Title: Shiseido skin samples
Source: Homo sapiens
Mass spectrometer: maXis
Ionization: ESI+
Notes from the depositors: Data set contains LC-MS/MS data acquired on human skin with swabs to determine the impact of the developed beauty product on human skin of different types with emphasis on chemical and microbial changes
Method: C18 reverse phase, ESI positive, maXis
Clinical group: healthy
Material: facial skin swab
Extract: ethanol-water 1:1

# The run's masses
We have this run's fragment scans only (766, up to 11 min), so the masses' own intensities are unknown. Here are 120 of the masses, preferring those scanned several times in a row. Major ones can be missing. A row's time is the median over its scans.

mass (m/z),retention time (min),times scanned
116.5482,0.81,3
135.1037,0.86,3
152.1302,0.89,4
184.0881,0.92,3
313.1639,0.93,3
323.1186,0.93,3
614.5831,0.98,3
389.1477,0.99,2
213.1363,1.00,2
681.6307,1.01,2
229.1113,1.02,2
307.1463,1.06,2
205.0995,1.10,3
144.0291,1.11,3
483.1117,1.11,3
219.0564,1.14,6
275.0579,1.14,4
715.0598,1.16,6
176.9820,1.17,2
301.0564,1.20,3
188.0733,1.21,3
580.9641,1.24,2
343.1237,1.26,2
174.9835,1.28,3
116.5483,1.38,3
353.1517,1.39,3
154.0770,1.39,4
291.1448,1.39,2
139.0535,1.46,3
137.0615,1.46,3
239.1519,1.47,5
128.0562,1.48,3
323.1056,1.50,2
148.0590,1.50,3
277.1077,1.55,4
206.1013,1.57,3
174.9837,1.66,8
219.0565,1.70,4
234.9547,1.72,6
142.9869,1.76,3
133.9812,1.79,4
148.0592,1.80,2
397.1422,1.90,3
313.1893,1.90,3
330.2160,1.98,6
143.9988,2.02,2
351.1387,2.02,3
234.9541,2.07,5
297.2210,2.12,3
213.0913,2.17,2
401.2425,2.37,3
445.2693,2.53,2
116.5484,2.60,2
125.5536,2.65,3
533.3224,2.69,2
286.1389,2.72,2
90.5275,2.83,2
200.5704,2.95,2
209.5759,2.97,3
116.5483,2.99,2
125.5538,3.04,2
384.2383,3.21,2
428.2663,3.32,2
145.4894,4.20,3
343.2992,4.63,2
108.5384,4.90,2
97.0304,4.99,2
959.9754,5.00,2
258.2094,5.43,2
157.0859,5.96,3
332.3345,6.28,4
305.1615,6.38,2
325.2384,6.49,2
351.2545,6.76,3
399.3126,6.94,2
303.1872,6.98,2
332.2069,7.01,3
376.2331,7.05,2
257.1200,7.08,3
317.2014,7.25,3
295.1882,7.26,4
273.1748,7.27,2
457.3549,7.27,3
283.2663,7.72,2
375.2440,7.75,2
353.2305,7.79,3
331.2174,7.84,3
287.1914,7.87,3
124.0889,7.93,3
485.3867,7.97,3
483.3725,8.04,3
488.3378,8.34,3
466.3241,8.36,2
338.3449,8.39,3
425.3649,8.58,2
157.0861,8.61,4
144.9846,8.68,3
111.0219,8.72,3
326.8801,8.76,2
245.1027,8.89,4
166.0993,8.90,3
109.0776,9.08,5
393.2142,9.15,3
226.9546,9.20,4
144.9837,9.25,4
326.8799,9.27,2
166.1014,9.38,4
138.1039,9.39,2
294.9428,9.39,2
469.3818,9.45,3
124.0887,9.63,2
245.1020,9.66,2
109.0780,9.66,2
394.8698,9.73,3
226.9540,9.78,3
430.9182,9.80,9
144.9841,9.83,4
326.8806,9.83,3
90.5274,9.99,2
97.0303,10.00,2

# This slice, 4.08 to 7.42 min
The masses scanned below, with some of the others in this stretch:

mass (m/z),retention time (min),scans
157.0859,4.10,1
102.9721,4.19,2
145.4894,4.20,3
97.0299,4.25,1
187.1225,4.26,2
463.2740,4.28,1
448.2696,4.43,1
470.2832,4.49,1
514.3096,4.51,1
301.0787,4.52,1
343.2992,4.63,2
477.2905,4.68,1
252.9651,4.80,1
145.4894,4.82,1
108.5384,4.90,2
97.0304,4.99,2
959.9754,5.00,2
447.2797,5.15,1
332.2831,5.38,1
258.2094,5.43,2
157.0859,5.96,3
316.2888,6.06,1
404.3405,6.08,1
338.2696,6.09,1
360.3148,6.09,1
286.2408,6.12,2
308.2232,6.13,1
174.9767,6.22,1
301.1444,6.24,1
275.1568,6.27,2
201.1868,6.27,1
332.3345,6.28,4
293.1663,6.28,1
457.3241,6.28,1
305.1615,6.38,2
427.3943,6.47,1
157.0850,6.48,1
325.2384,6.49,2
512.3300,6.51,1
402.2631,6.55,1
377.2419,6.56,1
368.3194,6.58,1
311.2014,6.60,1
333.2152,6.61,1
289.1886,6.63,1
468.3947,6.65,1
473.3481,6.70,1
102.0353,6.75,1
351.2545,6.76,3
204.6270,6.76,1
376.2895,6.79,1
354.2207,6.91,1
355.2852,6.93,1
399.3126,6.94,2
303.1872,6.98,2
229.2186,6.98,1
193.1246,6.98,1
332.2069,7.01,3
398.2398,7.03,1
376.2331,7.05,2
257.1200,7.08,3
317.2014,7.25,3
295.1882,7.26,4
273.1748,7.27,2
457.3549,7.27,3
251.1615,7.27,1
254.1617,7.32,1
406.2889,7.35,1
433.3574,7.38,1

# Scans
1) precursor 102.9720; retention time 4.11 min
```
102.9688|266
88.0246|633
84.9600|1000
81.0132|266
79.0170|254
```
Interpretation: Likely inorganic or metal-containing ion. This scan alone may not settle the call. Confidence 0.78.

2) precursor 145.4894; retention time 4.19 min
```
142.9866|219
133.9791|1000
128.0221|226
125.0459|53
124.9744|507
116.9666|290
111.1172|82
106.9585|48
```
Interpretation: Likely inorganic or metal-containing ion. Confidence 0.80.

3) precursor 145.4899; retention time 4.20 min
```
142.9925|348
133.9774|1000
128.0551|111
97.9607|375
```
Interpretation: Likely inorganic or metal-containing ion. This scan alone may not settle the call. Confidence 0.78.

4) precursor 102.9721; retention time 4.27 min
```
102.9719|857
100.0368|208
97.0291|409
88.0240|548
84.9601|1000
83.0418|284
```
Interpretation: Likely inorganic or metal-containing ion. This scan alone may not settle the call. Confidence 0.77.

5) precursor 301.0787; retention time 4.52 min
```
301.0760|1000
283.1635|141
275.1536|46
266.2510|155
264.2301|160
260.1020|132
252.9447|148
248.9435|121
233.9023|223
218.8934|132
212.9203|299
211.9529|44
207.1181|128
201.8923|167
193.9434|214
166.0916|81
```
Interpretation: Ion formula probably C18H15NaOP+. This ion alone may not settle the call. Much of the strong signal is not assigned to this ion.

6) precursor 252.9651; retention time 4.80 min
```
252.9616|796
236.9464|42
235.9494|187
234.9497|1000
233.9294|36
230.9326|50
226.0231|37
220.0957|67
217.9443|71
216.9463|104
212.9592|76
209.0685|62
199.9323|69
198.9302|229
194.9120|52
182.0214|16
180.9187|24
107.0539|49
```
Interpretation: Likely inorganic or metal-containing ion. Confidence 0.80.

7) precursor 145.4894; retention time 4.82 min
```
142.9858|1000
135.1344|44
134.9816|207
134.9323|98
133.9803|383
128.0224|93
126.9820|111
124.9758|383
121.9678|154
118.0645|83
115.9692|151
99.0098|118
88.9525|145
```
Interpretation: Likely inorganic or metal-containing ion. Confidence 0.80.

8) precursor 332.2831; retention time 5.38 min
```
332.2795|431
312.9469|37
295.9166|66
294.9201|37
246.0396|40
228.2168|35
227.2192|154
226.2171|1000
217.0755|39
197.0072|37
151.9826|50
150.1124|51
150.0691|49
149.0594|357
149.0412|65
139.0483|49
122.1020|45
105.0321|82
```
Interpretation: Tentatively N-[2-[2-(2-hydroxyethoxy)ethoxy]ethyl]dodecanamide, CCCCCCCCCCCC(=O)NCCOCCOCCO or a related isomer (C18H37NO4, [M+H]+). This scan alone may not settle the call. Confidence 0.63.
Peak formulas, by exact mass: 105.0321 C7H5O+; 150.1124 C6H16NO3+; 226.2171 C14H28NO+; 332.2795 C18H38NO4+ precursor

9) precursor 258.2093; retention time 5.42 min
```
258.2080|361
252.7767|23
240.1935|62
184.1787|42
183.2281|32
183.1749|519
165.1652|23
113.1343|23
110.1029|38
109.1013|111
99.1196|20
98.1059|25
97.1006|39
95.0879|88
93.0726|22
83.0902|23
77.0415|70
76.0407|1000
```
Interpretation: Likely N-Lauroylglycine, CCCCCCCCCCCC(=O)NCC(=O)O or a close isomer (C14H27NO3, [M+H]+). Confidence 0.89. Class: Carboxylic acids and derivatives.
Peak formulas, by exact mass: 76.0407 C2H6NO2+; 109.1013 C8H13+; 183.1749 C12H23O+; 240.1935 C14H26NO2+; 258.2080 C14H28NO3+ precursor

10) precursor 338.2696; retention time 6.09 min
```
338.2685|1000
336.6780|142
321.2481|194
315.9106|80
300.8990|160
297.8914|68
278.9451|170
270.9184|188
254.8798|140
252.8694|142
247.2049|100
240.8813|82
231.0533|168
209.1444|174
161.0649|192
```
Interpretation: Ion formula probably C20H36NO3+. This scan alone may not settle the call.

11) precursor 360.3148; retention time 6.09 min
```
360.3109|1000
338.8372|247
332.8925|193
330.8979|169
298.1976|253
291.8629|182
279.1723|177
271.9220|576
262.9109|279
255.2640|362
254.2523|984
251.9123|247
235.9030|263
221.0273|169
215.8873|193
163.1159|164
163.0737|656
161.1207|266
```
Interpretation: Ion formula probably C20H42NO4+. This scan alone may not settle the call. Much of the strong signal is not assigned to this ion.

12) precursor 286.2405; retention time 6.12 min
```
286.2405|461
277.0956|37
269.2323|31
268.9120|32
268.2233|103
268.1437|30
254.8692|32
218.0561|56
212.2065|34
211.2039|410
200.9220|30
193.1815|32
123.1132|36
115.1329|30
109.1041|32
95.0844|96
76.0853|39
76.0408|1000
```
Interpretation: Likely Gly-C14:0, CCCCCCCCCCCCCC(=O)NCC(=O)O or a close isomer (C16H31NO3, [M+H]+). Confidence 0.77. Class: Carboxylic acids and derivatives. This scan alone may not settle the call.
Peak formulas, by exact mass: 76.0408 C2H6NO2+; 95.0844 C7H11+; 211.2039 C14H27O+; 286.2405 C16H32NO3+ precursor
Structure candidates for C16H31NO3 [M+H]+, most likely first: Gly-C14:0, CCCCCCCCCCCCCC(=O)NCC(=O)O, p=0.35; none of these, p=0.65

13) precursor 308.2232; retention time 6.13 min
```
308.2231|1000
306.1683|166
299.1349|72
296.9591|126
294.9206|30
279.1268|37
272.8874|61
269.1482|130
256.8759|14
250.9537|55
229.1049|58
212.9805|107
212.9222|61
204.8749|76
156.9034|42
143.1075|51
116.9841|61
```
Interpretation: Comes out with scan 12, and the two masses fit one molecule, C16H31NO3, as [M+H]+ there and [M+Na]+ here. That would make the ion C16H31NNaO3+.

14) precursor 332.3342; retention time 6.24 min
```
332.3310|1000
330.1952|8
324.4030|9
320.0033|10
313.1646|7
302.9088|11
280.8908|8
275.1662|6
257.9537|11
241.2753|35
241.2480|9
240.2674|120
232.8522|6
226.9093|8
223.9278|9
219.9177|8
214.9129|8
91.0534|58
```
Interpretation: Tentatively Benzyl-dimethyl-tetradecylammonium, CCCCCCCCCCCCCC[N+](C)(C)Cc1ccccc1 or a related isomer (C23H42N, [M]+). This scan alone may not settle the call. Confidence 0.54.
Peak formulas, by exact mass: 91.0534 C7H7+; 240.2674 C16H34N+; 332.3310 C23H42N+ precursor

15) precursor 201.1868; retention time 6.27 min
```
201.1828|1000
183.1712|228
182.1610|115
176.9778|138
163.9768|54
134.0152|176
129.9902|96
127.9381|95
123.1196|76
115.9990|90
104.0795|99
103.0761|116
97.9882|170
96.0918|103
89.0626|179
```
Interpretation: Ion formula probably C12H25O2+. This scan alone may not settle the call.

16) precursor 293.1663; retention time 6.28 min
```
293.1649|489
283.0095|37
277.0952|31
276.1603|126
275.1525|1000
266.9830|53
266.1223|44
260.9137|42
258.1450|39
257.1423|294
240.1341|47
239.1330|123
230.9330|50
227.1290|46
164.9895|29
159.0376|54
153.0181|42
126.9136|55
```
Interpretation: Ranked ion formulas (unconfirmed): C19H21N2O+, score 0.75. Top candidate: [M+H]+ of C19H20N2O.

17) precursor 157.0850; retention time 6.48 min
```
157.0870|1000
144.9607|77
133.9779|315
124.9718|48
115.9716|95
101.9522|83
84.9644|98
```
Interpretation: Likely inorganic or metal-containing ion. This scan alone may not settle the call. Confidence 0.64.

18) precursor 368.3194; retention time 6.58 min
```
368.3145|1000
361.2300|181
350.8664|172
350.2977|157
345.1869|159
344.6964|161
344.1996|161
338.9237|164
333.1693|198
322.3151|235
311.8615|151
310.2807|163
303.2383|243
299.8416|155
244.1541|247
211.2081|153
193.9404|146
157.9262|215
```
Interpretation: Ion formula probably C22H42NO3+. This scan alone may not settle the call. Much of the strong signal is not assigned to this ion.

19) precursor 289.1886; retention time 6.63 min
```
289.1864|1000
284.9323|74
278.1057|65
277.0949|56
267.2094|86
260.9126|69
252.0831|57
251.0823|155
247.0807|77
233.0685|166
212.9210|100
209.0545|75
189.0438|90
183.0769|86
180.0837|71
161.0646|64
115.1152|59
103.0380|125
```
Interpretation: Unassigned.

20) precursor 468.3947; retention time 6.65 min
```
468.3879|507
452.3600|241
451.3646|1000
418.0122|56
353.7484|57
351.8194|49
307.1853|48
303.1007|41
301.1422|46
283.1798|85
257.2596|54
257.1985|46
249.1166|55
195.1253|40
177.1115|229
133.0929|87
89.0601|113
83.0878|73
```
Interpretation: The ion is C24H54NO7+. Confidence 0.90. Class: Organooxygen compounds. This scan alone may not settle the call.
Peak formulas, by exact mass: 451.3646 C24H51O7+; 452.3600 C23H50NO7+; 468.3879 C24H54NO7+ precursor

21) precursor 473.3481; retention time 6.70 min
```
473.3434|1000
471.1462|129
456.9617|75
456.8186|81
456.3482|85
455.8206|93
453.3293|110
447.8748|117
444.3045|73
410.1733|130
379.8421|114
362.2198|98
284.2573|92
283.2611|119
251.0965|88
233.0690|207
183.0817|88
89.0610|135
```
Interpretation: Ion formula probably C24H50NaO7+. This ion alone may not settle the call.

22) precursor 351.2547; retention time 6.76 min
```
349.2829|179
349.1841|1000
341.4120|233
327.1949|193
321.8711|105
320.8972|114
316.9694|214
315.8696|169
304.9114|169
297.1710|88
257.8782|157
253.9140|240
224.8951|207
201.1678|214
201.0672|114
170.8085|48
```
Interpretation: The ion is C19H36NaO4+. This ion alone may not settle the call.

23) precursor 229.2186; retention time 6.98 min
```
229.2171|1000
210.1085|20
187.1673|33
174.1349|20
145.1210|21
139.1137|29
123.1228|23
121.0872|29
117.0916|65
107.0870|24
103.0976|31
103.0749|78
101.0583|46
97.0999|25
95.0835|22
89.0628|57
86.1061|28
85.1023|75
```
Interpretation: The ion is C14H29O2+. Confidence 0.97. Class: Fatty Acyls. This scan alone may not settle the call.
Peak formulas, by exact mass: 85.1023 C6H13+; 97.0999 C7H13+; 101.0583 C5H9O2+; 103.0749 C5H11O2+; 107.0870 C8H11+; 117.0916 C6H13O2+; 145.1210 C8H17O2+; 187.1673 C11H23O2+; 229.2171 C14H29O2+ precursor

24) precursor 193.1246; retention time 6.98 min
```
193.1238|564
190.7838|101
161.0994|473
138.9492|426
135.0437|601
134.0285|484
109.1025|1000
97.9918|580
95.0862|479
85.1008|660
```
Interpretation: Precursor loses CH4O to 161.0994. By mass alone: 109.1025 C8H13+, 95.0862 C7H11+, 85.1008 C6H13+. Ranked ion formulas (unconfirmed): C12H17O2+, score 0.28.

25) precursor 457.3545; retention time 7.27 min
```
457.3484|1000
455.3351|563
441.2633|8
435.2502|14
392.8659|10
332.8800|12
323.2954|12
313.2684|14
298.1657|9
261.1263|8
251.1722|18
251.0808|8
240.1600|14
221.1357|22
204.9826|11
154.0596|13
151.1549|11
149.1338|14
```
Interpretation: Ion formula probably C24H50NaO6+. This ion alone may not settle the call.

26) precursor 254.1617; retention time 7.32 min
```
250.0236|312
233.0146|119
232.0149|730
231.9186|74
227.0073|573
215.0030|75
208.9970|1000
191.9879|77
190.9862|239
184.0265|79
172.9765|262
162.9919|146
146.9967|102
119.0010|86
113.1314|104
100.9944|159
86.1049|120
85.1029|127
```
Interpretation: By mass alone: 113.1314 C8H17+, 85.1029 C6H13+.

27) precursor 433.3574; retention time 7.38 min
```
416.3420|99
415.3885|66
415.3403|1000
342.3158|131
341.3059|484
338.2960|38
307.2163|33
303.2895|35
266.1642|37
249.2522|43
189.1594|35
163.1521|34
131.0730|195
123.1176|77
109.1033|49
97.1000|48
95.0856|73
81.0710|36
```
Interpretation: Tentatively 3-(2,3-Dihydroxypropoxy)-2-hydroxypropyl stearate, CCCCCCCCCCCCCCCCCC(=O)OCC(O)COCC(O)CO or a related isomer (C24H48O6, [M+H]+). Confidence 0.52. Class: Glycerolipids.
Peak formulas, by exact mass: 95.0856 C7H11+; 97.1000 C7H13+; 123.1176 C9H15+; 341.3059 C21H41O3+; 415.3403 C24H47O5+
Structure candidates for C24H48O6 [M+H]+, most likely first: 3-(2,3-Dihydroxypropoxy)-2-hydroxypropyl stearate, CCCCCCCCCCCCCCCCCC(=O)OCC(O)COCC(O)CO, p=0.34; CC(C)CCCCCCCCCCCCCCC(=O)OCC(O)COCC(O)CO, p=0.11; [2-(2,3-dihydroxypropoxy)-3-hydroxypropyl] octadecanoate, CCCCCCCCCCCCCCCCCC(=O)OCC(CO)OCC(O)CO, p=0.03; none of these, p=0.52

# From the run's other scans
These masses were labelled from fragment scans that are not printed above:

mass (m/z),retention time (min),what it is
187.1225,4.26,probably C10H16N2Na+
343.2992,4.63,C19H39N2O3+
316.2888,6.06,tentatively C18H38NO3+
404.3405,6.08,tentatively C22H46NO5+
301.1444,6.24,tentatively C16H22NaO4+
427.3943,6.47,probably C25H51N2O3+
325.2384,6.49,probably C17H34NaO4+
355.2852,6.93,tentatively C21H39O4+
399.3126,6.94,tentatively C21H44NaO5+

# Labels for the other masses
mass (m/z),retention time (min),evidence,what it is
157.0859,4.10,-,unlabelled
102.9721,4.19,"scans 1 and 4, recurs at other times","probably an inorganic or metal-containing ion (perhaps background, or a peak's tail)"
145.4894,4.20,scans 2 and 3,probably an inorganic or metal-containing ion
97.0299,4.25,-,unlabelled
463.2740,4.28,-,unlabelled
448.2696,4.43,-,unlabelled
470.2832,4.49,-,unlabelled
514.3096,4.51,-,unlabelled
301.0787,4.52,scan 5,tentatively C18H15NaOP+ (the spectrum may be mixed)
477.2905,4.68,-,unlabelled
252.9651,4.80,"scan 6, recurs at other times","probably an inorganic or metal-containing ion (perhaps background, or a peak's tail)"
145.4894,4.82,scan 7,probably an inorganic or metal-containing ion
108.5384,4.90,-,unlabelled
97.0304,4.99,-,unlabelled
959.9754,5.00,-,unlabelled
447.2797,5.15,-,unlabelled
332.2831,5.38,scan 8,"tentatively N-[2-[2-(2-hydroxyethoxy)ethoxy]ethyl]dodecanamide or an isomer, C18H37NO4 [M+H]+, usually a lab contaminant"
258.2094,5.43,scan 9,"likely N-Lauroylglycine or an isomer, C14H27NO3 [M+H]+"
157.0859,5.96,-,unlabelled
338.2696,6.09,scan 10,tentatively C20H36NO3+
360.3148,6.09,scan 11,tentatively C20H42NO4+ (the spectrum may be mixed)
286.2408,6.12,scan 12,"likely Gly-C14:0 or an isomer, C16H31NO3 [M+H]+"
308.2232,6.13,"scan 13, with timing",probably [M+Na]+ of the molecule that gives 286.2408 (likely Gly-C14:0 or an isomer)
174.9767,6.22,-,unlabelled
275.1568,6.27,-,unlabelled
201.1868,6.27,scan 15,tentatively C12H25O2+
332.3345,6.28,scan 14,"tentatively Benzyl-dimethyl-tetradecylammonium or an isomer, C23H42N [M]+, usually a lab contaminant"
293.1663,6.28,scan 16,unlabelled
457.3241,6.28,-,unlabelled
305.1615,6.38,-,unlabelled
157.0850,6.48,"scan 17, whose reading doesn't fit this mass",unlabelled
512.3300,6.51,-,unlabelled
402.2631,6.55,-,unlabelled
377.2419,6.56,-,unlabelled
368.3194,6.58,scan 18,tentatively C22H42NO3+ (the spectrum may be mixed)
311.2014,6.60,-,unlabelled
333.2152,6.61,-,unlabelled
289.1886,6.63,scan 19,unlabelled
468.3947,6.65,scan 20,probably C24H54NO7+
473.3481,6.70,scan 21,tentatively C24H50NaO7+
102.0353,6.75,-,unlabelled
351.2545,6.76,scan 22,probably C19H36NaO4+
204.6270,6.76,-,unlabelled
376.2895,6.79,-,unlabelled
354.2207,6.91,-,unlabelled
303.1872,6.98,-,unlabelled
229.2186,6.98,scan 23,probably C14H29O2+
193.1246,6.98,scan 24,unlabelled
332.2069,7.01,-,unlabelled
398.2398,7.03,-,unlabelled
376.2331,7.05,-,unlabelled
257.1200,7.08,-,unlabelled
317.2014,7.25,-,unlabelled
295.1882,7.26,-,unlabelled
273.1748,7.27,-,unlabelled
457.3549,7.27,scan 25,tentatively C24H50NaO6+
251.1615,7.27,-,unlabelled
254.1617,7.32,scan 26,unlabelled
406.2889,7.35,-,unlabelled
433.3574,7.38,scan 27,"tentatively 3-(2,3-Dihydroxypropoxy)-2-hydroxypropyl stearate or an isomer, C24H48O6 [M+H]+, usually a lab contaminant"

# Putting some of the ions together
- At 6.12 min, 2 masses probably come from one molecule, likely Gly-C14:0 or an isomer (C16H31NO3): 286.2408 [M+H]+ and 308.2232 [M+Na]+.